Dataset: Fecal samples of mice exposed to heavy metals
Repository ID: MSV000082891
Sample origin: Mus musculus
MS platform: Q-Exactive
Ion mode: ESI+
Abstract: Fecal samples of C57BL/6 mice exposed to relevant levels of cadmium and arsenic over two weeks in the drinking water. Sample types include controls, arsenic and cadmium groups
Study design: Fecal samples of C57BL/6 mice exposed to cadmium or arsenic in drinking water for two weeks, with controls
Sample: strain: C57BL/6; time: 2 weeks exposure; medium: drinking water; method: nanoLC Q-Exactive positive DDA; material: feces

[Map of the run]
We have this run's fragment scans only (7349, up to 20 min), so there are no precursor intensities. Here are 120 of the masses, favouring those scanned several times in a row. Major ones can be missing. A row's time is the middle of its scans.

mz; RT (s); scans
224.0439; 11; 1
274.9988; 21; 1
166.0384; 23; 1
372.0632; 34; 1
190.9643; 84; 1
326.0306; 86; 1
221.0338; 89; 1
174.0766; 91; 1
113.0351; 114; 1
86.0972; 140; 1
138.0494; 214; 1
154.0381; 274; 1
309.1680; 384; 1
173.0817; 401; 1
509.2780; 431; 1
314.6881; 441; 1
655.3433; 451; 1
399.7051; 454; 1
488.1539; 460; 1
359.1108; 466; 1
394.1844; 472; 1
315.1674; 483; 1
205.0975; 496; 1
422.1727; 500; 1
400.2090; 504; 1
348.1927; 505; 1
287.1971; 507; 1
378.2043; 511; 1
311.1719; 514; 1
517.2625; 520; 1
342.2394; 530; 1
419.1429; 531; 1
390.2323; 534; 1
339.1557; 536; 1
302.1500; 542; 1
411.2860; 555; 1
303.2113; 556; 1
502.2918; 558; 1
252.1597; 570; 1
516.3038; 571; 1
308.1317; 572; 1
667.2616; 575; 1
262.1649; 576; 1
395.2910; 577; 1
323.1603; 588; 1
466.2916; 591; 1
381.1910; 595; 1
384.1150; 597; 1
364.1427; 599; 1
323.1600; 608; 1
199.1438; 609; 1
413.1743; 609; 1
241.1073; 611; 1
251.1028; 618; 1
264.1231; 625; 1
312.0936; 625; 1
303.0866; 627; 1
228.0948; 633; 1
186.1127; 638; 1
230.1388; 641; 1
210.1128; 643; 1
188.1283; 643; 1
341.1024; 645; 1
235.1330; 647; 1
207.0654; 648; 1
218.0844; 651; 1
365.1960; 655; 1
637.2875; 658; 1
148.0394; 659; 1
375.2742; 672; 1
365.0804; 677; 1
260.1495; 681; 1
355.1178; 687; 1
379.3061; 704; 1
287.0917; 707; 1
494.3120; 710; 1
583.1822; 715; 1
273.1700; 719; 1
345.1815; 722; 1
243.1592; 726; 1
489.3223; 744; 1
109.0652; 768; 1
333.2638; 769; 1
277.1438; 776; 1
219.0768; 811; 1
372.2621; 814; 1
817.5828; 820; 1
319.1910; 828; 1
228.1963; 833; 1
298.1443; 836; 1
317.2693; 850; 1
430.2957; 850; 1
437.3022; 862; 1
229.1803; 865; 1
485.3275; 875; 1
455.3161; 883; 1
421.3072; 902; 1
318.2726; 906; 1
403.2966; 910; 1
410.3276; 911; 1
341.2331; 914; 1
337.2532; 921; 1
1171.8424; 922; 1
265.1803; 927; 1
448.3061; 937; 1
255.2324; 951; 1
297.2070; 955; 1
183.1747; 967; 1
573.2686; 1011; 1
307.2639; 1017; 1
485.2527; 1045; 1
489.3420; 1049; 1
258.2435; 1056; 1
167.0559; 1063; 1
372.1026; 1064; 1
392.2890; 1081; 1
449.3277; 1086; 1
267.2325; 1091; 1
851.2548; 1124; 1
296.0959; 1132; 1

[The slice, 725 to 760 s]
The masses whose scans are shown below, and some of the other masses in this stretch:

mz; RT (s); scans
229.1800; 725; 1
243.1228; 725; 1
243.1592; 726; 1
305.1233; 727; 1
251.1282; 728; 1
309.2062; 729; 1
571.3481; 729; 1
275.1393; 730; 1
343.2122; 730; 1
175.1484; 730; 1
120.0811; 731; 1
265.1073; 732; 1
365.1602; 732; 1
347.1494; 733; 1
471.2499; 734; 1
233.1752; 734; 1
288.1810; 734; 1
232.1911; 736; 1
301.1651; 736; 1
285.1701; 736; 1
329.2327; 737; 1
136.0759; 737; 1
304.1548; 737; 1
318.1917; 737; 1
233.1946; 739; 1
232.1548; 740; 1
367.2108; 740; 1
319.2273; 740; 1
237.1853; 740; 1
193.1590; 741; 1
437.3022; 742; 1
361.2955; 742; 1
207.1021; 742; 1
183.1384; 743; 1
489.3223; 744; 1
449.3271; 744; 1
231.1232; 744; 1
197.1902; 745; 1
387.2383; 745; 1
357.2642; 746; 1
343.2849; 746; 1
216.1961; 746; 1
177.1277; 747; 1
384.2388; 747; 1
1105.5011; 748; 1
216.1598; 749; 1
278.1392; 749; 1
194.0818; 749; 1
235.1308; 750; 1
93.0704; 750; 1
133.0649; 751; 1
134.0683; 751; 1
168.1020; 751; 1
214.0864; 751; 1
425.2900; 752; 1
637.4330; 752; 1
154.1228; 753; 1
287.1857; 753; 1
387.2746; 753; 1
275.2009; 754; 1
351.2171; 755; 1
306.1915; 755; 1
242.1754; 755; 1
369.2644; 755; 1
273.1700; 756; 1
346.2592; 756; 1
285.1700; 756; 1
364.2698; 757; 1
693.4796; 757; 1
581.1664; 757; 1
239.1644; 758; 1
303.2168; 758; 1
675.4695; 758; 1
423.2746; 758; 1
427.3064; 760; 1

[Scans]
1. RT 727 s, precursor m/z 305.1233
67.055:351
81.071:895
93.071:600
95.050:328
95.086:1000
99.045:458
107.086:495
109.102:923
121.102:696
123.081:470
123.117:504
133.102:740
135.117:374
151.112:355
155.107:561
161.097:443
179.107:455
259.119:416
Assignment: Ion C13H21O8+, likely [M+H]+ of C13H20O8; structure open.
Candidates for C13H20O8 [M+H]+, with the chance of each:
nonane-1,1,9,9-tetracarboxylic acid, O=C(O)C(CCCCCCCC(C(=O)O)C(=O)O)C(=O)O (0.16)
nonane-1,1,1,9-tetracarboxylic acid, O=C(O)CCCCCCCCC(C(=O)O)(C(=O)O)C(=O)O (0.15)
something else (0.69)
Assigned peaks:
67.055 C5H7+
81.071 C6H9+
93.071 C7H9+
95.050 C6H7O+
95.086 C7H11+
99.045 C5H7O2+
107.086 C8H11+
109.102 C8H13+
121.102 C9H13+
123.081 C8H11O+
123.117 C9H15+
133.102 C10H13+
135.117 C10H15+
151.112 C10H15O+
155.107 C9H15O2+
161.097 C11H13O+
179.107 C11H15O2+
259.119 C12H19O6+ loss of CH2O2

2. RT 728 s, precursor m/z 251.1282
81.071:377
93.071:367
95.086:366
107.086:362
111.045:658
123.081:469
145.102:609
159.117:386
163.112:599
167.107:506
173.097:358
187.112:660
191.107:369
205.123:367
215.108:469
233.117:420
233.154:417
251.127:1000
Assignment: Ion formula C14H19O4+; adduct and structure open.
Assigned peaks:
81.071 C6H9+
93.071 C7H9+
95.086 C7H11+
107.086 C8H11+
111.045 C6H7O2+
123.081 C8H11O+
145.102 C11H13+
159.117 C12H15+ loss of C2H4O4
163.112 C11H15O+ loss of C3H4O3
167.107 C10H15O2+ loss of C4H4O2
173.097 C12H13O+ loss of C2H6O3
187.112 C13H15O+ loss of CH2O2 + H2O
191.107 C12H15O2+ loss of C2H4O2
205.123 C13H17O2+ loss of CH2O2
215.108 C14H15O2+ loss of 2 H2O
233.117 C14H17O3+ loss of H2O
251.127 C14H19O4+ precursor

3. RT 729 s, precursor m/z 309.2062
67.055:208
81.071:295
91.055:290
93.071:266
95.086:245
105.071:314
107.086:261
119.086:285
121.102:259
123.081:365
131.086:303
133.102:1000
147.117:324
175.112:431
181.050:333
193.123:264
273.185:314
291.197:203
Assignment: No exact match. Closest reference: FA 18:3;O2 ([M+H-H2O]+ 293.2111), shifted by +15.9949 (+O). That gives C18H29O4+. Most simply an extra oxygen (hydroxylated or oxidized form), position undetermined. The link is tentative.
Assigned peaks:
67.055 C5H7+
81.071 C6H9+
91.055 C7H7+
93.071 C7H9+
95.086 C7H11+
105.071 C8H9+
107.086 C8H11+
119.086 C9H11+
121.102 C9H13+
123.081 C8H11O+
131.086 C10H11+
133.102 C10H13+
147.117 C11H15+
175.112 C12H15O+
193.123 C12H17O2+
291.197 C18H27O3+ loss of H2O

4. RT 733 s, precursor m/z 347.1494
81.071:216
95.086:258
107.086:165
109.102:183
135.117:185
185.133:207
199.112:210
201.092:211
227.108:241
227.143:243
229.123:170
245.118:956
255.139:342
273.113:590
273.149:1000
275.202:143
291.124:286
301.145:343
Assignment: Ion formula C19H23O6+; adduct and structure open.
Assigned peaks:
81.071 C6H9+
95.086 C7H11+
107.086 C8H11+
109.102 C8H13+
135.117 C10H15+
185.133 C14H17+
199.112 C14H15O+
201.092 C13H13O2+
227.108 C15H15O2+
227.143 C16H19O+
229.123 C15H17O2+
245.118 C15H17O3+
255.139 C17H19O2+ loss of C2H4O4
273.113 C16H17O4+ loss of C3H6O2
273.149 C17H21O3+ loss of C2H2O3
291.124 C16H19O5+ loss of C3H4O
301.145 C18H21O4+ loss of CH2O2

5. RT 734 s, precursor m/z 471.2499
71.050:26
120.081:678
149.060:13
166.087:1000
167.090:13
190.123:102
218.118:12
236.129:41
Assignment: Ion formula C26H35N2O6+; adduct and structure open. Class: Carboxylic acids and derivatives.
Assigned peaks:
120.081 C8H10N+
166.087 C9H12NO2+
190.123 C12H16NO+
236.129 C13H18NO3+

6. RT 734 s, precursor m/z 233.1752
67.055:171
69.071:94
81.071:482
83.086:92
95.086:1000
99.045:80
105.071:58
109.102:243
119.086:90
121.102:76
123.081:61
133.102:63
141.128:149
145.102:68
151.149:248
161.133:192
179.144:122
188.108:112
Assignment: Ion C12H25O4+, likely [M+H]+ of C12H24O4; structure open.
Assigned peaks:
67.055 C5H7+
69.071 C5H9+
81.071 C6H9+
83.086 C6H11+
95.086 C7H11+
99.045 C5H7O2+
105.071 C8H9+
109.102 C8H13+
119.086 C9H11+
121.102 C9H13+
123.081 C8H11O+
133.102 C10H13+
141.128 C9H17O+ loss of C3H8O3
145.102 C11H13+
151.149 C11H19+
161.133 C12H17+
179.144 C12H19O+ loss of 3 H2O

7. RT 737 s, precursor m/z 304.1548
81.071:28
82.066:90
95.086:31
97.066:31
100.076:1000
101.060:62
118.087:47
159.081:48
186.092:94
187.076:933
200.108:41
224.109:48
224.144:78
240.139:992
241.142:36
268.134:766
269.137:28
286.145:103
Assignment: Ion formula C17H22NO4+; adduct and structure open.
Assigned peaks:
82.066 C5H8N+
100.076 C5H10NO+
101.060 C5H9O2+
118.087 C5H12NO2+
159.081 C11H11O+
186.092 C12H12NO+
187.076 C12H11O2+
200.108 C13H14NO+
224.109 C15H14NO+
224.144 C16H18N+ loss of CH4O4
240.139 C16H18NO+ loss of CH2O2 + H2O
268.134 C17H18NO2+ loss of 2 H2O
286.145 C17H20NO3+ loss of H2O

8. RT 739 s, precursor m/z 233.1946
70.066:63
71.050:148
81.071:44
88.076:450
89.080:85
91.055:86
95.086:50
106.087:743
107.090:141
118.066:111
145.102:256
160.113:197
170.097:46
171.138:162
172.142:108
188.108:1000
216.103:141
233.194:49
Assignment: Ion formula C12H26NO3+; adduct and structure open. The selected precursor is its M+1 isotope peak.

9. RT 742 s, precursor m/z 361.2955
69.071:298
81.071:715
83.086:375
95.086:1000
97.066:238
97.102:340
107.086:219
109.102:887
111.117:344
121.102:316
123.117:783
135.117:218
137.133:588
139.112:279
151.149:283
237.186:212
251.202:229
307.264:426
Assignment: Level 3: related to the [M+H]+ ion of 13,14-dihydro Prostaglandin F1-alpha, CCCCCC(O)CCC1C(O)CC(O)C1CCCCCCC(=O)O, with +H2 (+2.0157 Da). That gives C20H40O5 ([M+H]+). The link is tentative.
Assigned peaks:
69.071 C5H9+
81.071 C6H9+
83.086 C6H11+
95.086 C7H11+
97.102 C7H13+
107.086 C8H11+
109.102 C8H13+
111.117 C8H15+
121.102 C9H13+
123.117 C9H15+
135.117 C10H15+
137.133 C10H17+
151.149 C11H19+
307.264 C20H35O2+ loss of 3 H2O

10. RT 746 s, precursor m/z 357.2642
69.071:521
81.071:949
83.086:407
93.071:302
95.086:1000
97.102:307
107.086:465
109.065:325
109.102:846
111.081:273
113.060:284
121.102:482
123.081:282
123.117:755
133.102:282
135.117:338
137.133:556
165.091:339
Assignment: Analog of FA 20:3;O2; mass difference +18.0106, +H2O. Ion formula C20H37O5+. The formula is firmer than the structure.
Assigned peaks:
69.071 C5H9+
81.071 C6H9+
83.086 C6H11+
93.071 C7H9+
95.086 C7H11+
97.102 C7H13+
107.086 C8H11+
109.065 C7H9O+
109.102 C8H13+
111.081 C7H11O+
113.060 C6H9O2+
121.102 C9H13+
123.081 C8H11O+
123.117 C9H15+
133.102 C10H13+
135.117 C10H15+
137.133 C10H17+

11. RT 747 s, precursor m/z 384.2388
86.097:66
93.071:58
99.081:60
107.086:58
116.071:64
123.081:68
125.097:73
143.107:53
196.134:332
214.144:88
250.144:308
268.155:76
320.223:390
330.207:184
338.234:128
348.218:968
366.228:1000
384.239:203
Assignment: Ion formula C20H34NO6+; adduct and structure open.
Assigned peaks:
86.097 C5H12N+
93.071 C7H9+
99.081 C6H11O+
107.086 C8H11+
116.071 C5H10NO2+
123.081 C8H11O+
125.097 C8H13O+
143.107 C8H15O2+
196.134 C11H18NO2+
214.144 C11H20NO3+
250.144 C14H20NO3+
268.155 C14H22NO4+
320.223 C19H30NO3+ loss of CH2O2 + H2O
330.207 C20H28NO3+ loss of 3 H2O
338.234 C19H32NO4+ loss of CH2O2
348.218 C20H30NO4+ loss of 2 H2O
366.228 C20H32NO5+ loss of H2O
384.239 C20H34NO6+ precursor

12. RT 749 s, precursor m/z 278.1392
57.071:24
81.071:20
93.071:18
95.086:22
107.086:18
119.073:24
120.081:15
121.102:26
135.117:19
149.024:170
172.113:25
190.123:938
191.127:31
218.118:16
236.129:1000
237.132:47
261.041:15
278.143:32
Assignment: Ion C15H20NO4+, likely [M+H]+ of C15H19NO4; structure open. Class: Carboxylic acids and derivatives.
Assigned peaks:
149.024 C8H5O3+
190.123 C12H16NO+ loss of C3H4O3
236.129 C13H18NO3+ loss of C2H2O
278.143 C15H20NO4+ precursor

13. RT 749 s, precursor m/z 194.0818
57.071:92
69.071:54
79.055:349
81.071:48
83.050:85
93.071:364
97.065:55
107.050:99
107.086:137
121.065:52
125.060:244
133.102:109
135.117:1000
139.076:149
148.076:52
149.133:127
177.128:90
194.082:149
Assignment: Best ion formula, uncertain: C10H12NO3+.
Assigned peaks:
57.071 C4H9+
69.071 C5H9+
79.055 C6H7+
81.071 C6H9+
83.050 C5H7O+
93.071 C7H9+
97.065 C6H9O+ loss of C4H3NO2
107.050 C7H7O+ loss of C3H5NO2
107.086 C8H11+ loss of C2HNO3
121.065 C8H9O+ loss of C2H3NO2
125.060 C7H9O2+ loss of C3H3NO
139.076 C8H11O2+ loss of C2HNO
148.076 C9H10NO+ loss of CH2O2
194.082 C10H12NO3+ precursor

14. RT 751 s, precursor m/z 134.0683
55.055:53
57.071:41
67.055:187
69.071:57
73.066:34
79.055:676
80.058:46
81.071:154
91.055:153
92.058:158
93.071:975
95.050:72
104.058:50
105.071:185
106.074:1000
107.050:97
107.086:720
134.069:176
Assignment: Ion formula C9H9O+; adduct and structure open. The selected precursor is its M+1 isotope peak.

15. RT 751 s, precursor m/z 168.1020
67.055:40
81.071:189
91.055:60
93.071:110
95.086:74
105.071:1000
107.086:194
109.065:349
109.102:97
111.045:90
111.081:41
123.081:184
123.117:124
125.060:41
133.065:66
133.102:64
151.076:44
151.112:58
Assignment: Ion formula C9H14NO2+; adduct and structure open.
Candidates, with the chance of each:
Azaspirodecanedione, O=C1CC2(CCCC2)CC(=O)N1 as [M+H]+ (0.08)
Hydrocinnamic acid, O=C(O)CCc1ccccc1 as [M+NH4]+ (0.06)
2,5-Dihydrophenylalanine, NC(CC1=CCC=CC1)C(=O)O as [M+H]+ (0.03)
something else (0.83)
Assigned peaks:
81.071 C6H9+ loss of C3H5NO2
91.055 C7H7+ loss of C2H7NO2
93.071 C7H9+ loss of C2H5NO2
95.086 C7H11+ loss of C2H3NO2
105.071 C8H9+ loss of CH5NO2
107.086 C8H11+ loss of CH3NO2
109.065 C7H9O+ loss of C2H5NO
109.102 C8H13+ loss of CHNO2
111.045 C6H7O2+ loss of C3H7N
111.081 C7H11O+ loss of C2H3NO
123.081 C8H11O+ loss of CH3NO
125.060 C7H9O2+ loss of C2H5N
133.065 C9H9O+ loss of H2O + NH3
151.076 C9H11O2+ loss of NH3

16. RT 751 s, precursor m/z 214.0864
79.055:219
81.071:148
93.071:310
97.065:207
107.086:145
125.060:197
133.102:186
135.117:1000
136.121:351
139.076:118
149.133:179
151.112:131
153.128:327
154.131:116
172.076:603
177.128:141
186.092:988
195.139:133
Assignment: Ion formula C13H12NO2+; adduct and structure open. This ion alone may not settle the call.

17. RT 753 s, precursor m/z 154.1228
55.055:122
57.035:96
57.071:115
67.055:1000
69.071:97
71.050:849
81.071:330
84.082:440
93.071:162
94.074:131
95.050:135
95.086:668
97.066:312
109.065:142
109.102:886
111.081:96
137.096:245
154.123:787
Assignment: Ion formula C9H16NO+; adduct and structure open.
Assigned peaks:
55.055 C4H7+ loss of C5H9NO
57.035 C3H5O+ loss of C6H11N
57.071 C4H9+ loss of C5H7NO
67.055 C5H7+ loss of C4H9NO
69.071 C5H9+ loss of C4H7NO
71.050 C4H7O+ loss of C5H9N
81.071 C6H9+ loss of C3H7NO
84.082 C5H10N+ loss of C4H6O
93.071 C7H9+ loss of C2H7NO
95.050 C6H7O+ loss of C3H9N
95.086 C7H11+ loss of C2H5NO
97.066 C6H9O+ loss of C3H7N
109.065 C7H9O+ loss of C2H7N
109.102 C8H13+ loss of CH3NO
111.081 C7H11O+ loss of C2H5N
137.096 C9H13O+ loss of NH3
154.123 C9H16NO+ precursor

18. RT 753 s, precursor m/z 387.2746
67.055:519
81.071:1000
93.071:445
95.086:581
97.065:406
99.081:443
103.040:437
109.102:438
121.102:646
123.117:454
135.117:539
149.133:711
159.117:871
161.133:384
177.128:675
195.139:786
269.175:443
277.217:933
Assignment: Tentatively the lipid MG 18:2;O2 (C21H38O6, [M+H]+).
Assigned peaks:
67.055 C5H7+
81.071 C6H9+
93.071 C7H9+
95.086 C7H11+
97.065 C6H9O+
99.081 C6H11O+
103.040 C4H7O3+
109.102 C8H13+
121.102 C9H13+
123.117 C9H15+
135.117 C10H15+
149.133 C11H17+
159.117 C12H15+
161.133 C12H17+
177.128 C12H17O+
195.139 C12H19O2+
269.175 C15H25O4+
277.217 C18H29O2+

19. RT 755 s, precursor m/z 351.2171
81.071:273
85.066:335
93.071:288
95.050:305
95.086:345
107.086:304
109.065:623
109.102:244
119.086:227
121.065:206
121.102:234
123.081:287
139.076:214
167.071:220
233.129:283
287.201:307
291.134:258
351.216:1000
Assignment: Ion formula C20H31O5+; adduct and structure open.
Assigned peaks:
81.071 C6H9+
85.066 C5H9O+
93.071 C7H9+
95.050 C6H7O+
95.086 C7H11+
107.086 C8H11+
109.065 C7H9O+
109.102 C8H13+
119.086 C9H11+
121.065 C8H9O+
121.102 C9H13+
123.081 C8H11O+
139.076 C8H11O2+
167.071 C9H11O3+
287.201 C19H27O2+ loss of CH2O2 + H2O
351.216 C20H31O5+ precursor

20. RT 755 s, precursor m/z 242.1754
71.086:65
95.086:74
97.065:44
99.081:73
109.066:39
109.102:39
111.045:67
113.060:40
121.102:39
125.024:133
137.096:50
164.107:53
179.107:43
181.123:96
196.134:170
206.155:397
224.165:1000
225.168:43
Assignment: Ion C13H24NO3+, likely [M+H]+ of C13H23NO3; structure open.
Assigned peaks:
71.086 C5H11+
95.086 C7H11+
97.065 C6H9O+
99.081 C6H11O+
111.045 C6H7O2+
125.024 C6H5O3+
137.096 C9H13O+
179.107 C11H15O2+
181.123 C11H17O2+ loss of C2H7NO
196.134 C11H18NO2+ loss of C2H6O
206.155 C13H20NO+ loss of 2 H2O
224.165 C13H22NO2+ loss of H2O

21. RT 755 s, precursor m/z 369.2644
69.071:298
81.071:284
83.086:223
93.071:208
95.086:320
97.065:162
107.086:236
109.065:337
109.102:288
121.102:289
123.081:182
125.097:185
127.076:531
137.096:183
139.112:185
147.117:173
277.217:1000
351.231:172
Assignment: Appears at about the same time as scan 18, and the two masses fit one molecule, C21H38O6, as [M+H]+ there and [M+H-H2O]+ here. The ion is then C21H37O5+.
Assigned peaks:
69.071 C5H9+
81.071 C6H9+
83.086 C6H11+
93.071 C7H9+
95.086 C7H11+
97.065 C6H9O+
107.086 C8H11+
109.065 C7H9O+
109.102 C8H13+
121.102 C9H13+
123.081 C8H11O+
125.097 C8H13O+
127.076 C7H11O2+
137.096 C9H13O+
139.112 C9H15O+
147.117 C11H15+
277.217 C18H29O2+ loss of C3H8O3

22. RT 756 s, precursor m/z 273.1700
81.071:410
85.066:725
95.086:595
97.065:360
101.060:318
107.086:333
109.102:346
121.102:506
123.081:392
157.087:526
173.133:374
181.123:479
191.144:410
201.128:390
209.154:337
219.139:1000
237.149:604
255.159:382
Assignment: Ion C14H25O5+, likely [M+H]+ of C14H24O5; structure open.
Assigned peaks:
81.071 C6H9+
85.066 C5H9O+
95.086 C7H11+
97.065 C6H9O+
101.060 C5H9O2+
107.086 C8H11+
109.102 C8H13+
121.102 C9H13+
123.081 C8H11O+
157.087 C8H13O3+
173.133 C13H17+
181.123 C11H17O2+ loss of C3H8O3
191.144 C13H19O+
201.128 C14H17O+
209.154 C13H21O2+ loss of CH2O2 + H2O
219.139 C14H19O2+ loss of 3 H2O
237.149 C14H21O3+ loss of 2 H2O
255.159 C14H23O4+ loss of H2O

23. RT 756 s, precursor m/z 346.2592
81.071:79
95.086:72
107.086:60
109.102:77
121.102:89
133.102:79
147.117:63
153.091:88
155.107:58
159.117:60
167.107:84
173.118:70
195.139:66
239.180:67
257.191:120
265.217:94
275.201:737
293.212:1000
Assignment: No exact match. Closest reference: alprostadil, CCCCCC(O)C=CC1C(O)CC(=O)C1CCCCCCC(=O)O ([M+NH4]+ 372.2744), shifted by -26.0157 (-C2H2). Formula C18H32O5, [M+NH4]+. Treat the relationship as a lead only.
Assigned peaks:
81.071 C6H9+
95.086 C7H11+
107.086 C8H11+
109.102 C8H13+
121.102 C9H13+
133.102 C10H13+
147.117 C11H15+
159.117 C12H15+
257.191 C18H25O+
265.217 C17H29O2+
275.201 C18H27O2+
293.212 C18H29O3+ loss of 2 H2O + NH3

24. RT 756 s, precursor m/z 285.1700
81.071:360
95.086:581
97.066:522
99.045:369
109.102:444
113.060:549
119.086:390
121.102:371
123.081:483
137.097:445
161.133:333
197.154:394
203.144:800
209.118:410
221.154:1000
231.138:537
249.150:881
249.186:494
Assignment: Ion formula C15H25O5+; adduct and structure open.
Assigned peaks:
81.071 C6H9+
95.086 C7H11+
97.066 C6H9O+
99.045 C5H7O2+
109.102 C8H13+
113.060 C6H9O2+
119.086 C9H11+
121.102 C9H13+
123.081 C8H11O+
137.097 C9H13O+
161.133 C12H17+
197.154 C12H21O2+ loss of C3H4O3
203.144 C14H19O+
209.118 C12H17O3+ loss of C3H8O2
221.154 C14H21O2+ loss of CH2O2 + H2O
231.138 C15H19O2+ loss of 3 H2O
249.150 C15H21O3+ loss of 2 H2O

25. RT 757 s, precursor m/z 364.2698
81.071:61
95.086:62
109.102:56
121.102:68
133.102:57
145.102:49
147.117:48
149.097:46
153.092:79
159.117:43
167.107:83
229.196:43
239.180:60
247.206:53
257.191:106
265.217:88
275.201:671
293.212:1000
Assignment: Ion C18H38NO6+, likely [M+NH4]+ of C18H34O6; structure open. Class: Fatty Acyls.
Candidates for C18H34O6 [M+NH4]+, with the chance of each:
Phloionic acid, O=C(O)CCCCCCCC(O)C(O)CCCCCCCC(=O)O (0.46)
something else (0.54)
Assigned peaks:
81.071 C6H9+
95.086 C7H11+
109.102 C8H13+
121.102 C9H13+
133.102 C10H13+
145.102 C11H13+
147.117 C11H15+
149.097 C10H13O+
153.092 C9H13O2+
159.117 C12H15+
167.107 C10H15O2+
229.196 C17H25+
247.206 C17H27O+
265.217 C17H29O2+
275.201 C18H27O2+
293.212 C18H29O3+

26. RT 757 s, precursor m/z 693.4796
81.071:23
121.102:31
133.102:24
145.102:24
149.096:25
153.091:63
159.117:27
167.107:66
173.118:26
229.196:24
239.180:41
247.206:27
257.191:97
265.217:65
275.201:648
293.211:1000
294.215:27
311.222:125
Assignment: Elutes with scan 25, and the two masses fit one molecule, C18H34O6, as [M+NH4]+ there and [2M+H]+ here. That would make the ion C36H69O12+.
Candidates for C18H34O6 [2M+H]+, with the chance of each:
Phloionic acid, O=C(O)CCCCCCCC(O)C(O)CCCCCCCC(=O)O (0.20)
something else (0.80)
Assigned peaks:
153.091 C9H13O2+
167.107 C10H15O2+
239.180 C18H23+
257.191 C18H25O+
265.217 C17H29O2+
275.201 C18H27O2+
293.211 C18H29O3+
311.222 C18H31O4+

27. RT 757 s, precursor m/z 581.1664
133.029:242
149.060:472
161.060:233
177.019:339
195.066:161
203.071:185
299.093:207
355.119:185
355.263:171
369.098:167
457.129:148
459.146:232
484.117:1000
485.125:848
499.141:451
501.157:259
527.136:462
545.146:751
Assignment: Ion C30H29O12+, likely [M+H]+ of C30H28O12; structure open.
Assigned peaks:
133.029 C8H5O2+
149.060 C9H9O2+
161.060 C10H9O2+
177.019 C9H5O4+
195.066 C10H11O4+
203.071 C12H11O3+
299.093 C17H15O5+
355.119 C20H19O6+
369.098 C20H17O7+
457.129 C27H21O7+
459.146 C27H23O7+
484.117 C28H20O8+•
485.125 C28H21O8+
499.141 C29H23O8+
501.157 C29H25O8+ loss of CH4O4
527.136 C30H23O9+ loss of 3 H2O
545.146 C30H25O10+ loss of 2 H2O

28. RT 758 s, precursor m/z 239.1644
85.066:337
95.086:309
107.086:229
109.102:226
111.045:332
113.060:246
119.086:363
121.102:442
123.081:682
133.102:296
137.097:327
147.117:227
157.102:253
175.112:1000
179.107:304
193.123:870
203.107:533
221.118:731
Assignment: Ion formula C14H23O3+; adduct and structure open.
Assigned peaks:
85.066 C5H9O+
95.086 C7H11+
107.086 C8H11+
109.102 C8H13+
111.045 C6H7O2+
113.060 C6H9O2+
119.086 C9H11+
121.102 C9H13+
123.081 C8H11O+
133.102 C10H13+
137.097 C9H13O+
147.117 C11H15+ loss of C3H8O3
157.102 C12H13+
175.112 C12H15O+
179.107 C11H15O2+ loss of C3H8O
193.123 C12H17O2+ loss of C2H6O

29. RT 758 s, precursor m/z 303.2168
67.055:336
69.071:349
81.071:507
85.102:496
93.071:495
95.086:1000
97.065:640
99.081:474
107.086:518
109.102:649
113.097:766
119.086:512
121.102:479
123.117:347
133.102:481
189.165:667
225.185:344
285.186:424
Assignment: Ion C16H31O5+, likely [M+H]+ of C16H30O5; structure open.
Assigned peaks:
67.055 C5H7+
69.071 C5H9+
81.071 C6H9+
85.102 C6H13+
93.071 C7H9+
95.086 C7H11+
97.065 C6H9O+
99.081 C6H11O+
107.086 C8H11+
109.102 C8H13+
113.097 C7H13O+
119.086 C9H11+
121.102 C9H13+
123.117 C9H15+
133.102 C10H13+
189.165 C14H21+
225.185 C14H25O2+ loss of C2H6O3

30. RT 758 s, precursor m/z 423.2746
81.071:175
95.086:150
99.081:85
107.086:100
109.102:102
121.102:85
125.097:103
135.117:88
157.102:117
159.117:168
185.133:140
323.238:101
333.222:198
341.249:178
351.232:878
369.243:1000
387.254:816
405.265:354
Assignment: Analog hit: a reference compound | CC(CCC(=O)O)C1CCC2C3C(=O)C(O)C4CC(O)CCC4(C)C3CCC12C | [M+H]+ | delta +15.9949 | +O. Ion C24H39O6+, neutral C24H38O6. Treat the relationship as a lead only.
Assigned peaks:
81.071 C6H9+
95.086 C7H11+
107.086 C8H11+
109.102 C8H13+
121.102 C9H13+
125.097 C8H13O+
135.117 C10H15+
157.102 C12H13+
159.117 C12H15+
185.133 C14H17+
323.238 C23H31O+
333.222 C24H29O+
341.249 C23H33O2+
351.232 C24H31O2+
369.243 C24H33O3+ loss of 3 H2O
387.254 C24H35O4+ loss of 2 H2O
405.265 C24H37O5+ loss of H2O

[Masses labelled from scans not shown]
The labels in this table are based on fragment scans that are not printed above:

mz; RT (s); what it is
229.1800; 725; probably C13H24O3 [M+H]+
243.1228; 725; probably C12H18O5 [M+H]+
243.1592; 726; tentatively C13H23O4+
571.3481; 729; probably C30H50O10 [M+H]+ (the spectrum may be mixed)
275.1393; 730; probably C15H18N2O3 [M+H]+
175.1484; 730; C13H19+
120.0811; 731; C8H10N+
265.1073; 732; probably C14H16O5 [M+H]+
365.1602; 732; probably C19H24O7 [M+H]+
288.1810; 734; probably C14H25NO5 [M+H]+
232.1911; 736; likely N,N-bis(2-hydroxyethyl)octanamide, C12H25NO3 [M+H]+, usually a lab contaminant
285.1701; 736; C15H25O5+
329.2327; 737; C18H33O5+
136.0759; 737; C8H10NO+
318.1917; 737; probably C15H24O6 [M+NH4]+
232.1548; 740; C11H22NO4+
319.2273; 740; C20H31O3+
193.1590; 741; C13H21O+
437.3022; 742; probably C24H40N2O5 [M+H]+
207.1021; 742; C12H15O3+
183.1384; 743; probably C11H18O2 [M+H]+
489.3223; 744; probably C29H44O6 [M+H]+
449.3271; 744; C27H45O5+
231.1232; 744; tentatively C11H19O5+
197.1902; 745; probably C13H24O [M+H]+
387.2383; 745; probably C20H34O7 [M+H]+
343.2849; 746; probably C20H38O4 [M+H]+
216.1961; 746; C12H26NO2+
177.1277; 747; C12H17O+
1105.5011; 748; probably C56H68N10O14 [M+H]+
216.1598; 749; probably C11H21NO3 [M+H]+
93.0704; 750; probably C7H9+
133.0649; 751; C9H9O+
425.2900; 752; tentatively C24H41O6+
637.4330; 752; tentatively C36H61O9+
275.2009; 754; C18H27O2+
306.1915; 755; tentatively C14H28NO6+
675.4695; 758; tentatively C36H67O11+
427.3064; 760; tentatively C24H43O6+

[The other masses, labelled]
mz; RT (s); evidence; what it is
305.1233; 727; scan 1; probably C13H20O8 [M+H]+
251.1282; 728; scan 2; C14H19O4+
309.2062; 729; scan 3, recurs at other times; C18H29O4+ (perhaps background, or a peak's tail)
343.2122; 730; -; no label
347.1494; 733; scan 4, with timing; probably [M+H-H2O]+ of the molecule that gives 365.1602 (C19H24O7)
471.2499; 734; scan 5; C26H35N2O6+
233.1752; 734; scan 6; probably C12H24O4 [M+H]+
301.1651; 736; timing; probably [M+H]+ of the molecule that gives 318.1917 (C15H24O6)
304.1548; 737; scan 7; C17H22NO4+
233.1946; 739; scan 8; perhaps an isotope peak of C12H26NO3+
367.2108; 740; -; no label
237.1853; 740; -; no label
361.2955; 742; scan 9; probably C20H40O5 [M+H]+
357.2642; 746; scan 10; C20H37O5+
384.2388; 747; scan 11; C20H34NO6+
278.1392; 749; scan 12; probably C15H19NO4 [M+H]+
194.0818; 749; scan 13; tentatively C10H12NO3+
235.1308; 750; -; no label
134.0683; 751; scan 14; perhaps an isotope peak of C9H9O+
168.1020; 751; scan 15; C9H14NO2+
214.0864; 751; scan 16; probably C13H12NO2+
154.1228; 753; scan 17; C9H16NO+
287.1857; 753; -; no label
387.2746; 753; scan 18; tentatively MG 18:2;O2, C21H38O6 [M+H]+
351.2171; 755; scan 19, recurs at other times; C20H31O5+ (perhaps background, or a peak's tail)
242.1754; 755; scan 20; probably C13H23NO3 [M+H]+
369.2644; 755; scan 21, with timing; probably [M+H-H2O]+ of the molecule that gives 387.2746 (tentatively MG 18:2;O2)
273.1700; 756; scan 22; probably C14H24O5 [M+H]+
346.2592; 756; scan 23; probably C18H32O5 [M+NH4]+
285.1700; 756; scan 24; C15H25O5+
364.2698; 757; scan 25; probably C18H34O6 [M+NH4]+
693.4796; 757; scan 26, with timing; probably [2M+H]+ of the molecule that gives 364.2698 (C18H34O6)
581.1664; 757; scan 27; probably C30H28O12 [M+H]+
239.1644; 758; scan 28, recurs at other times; C14H23O3+ (perhaps background, or a peak's tail)
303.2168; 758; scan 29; probably C16H30O5 [M+H]+
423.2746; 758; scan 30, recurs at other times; probably C24H38O6 [M+H]+ (perhaps background, or a peak's tail)

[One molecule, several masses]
- At 732 s, 2 masses probably come from one molecule, C19H24O7: 365.1602 [M+H]+ and 347.1494 [M+H-H2O]+.
- At 737 s, 2 masses probably come from one molecule, C15H24O6: 318.1917 [M+NH4]+ and 301.1651 [M+H]+.
- At 753 s, 2 masses probably come from one molecule, tentatively MG 18:2;O2 (C21H38O6): 387.2746 [M+H]+ and 369.2644 [M+H-H2O]+.
- At 757 s, 2 masses probably come from one molecule, C18H34O6: 364.2698 [M+NH4]+ and 693.4796 [2M+H]+.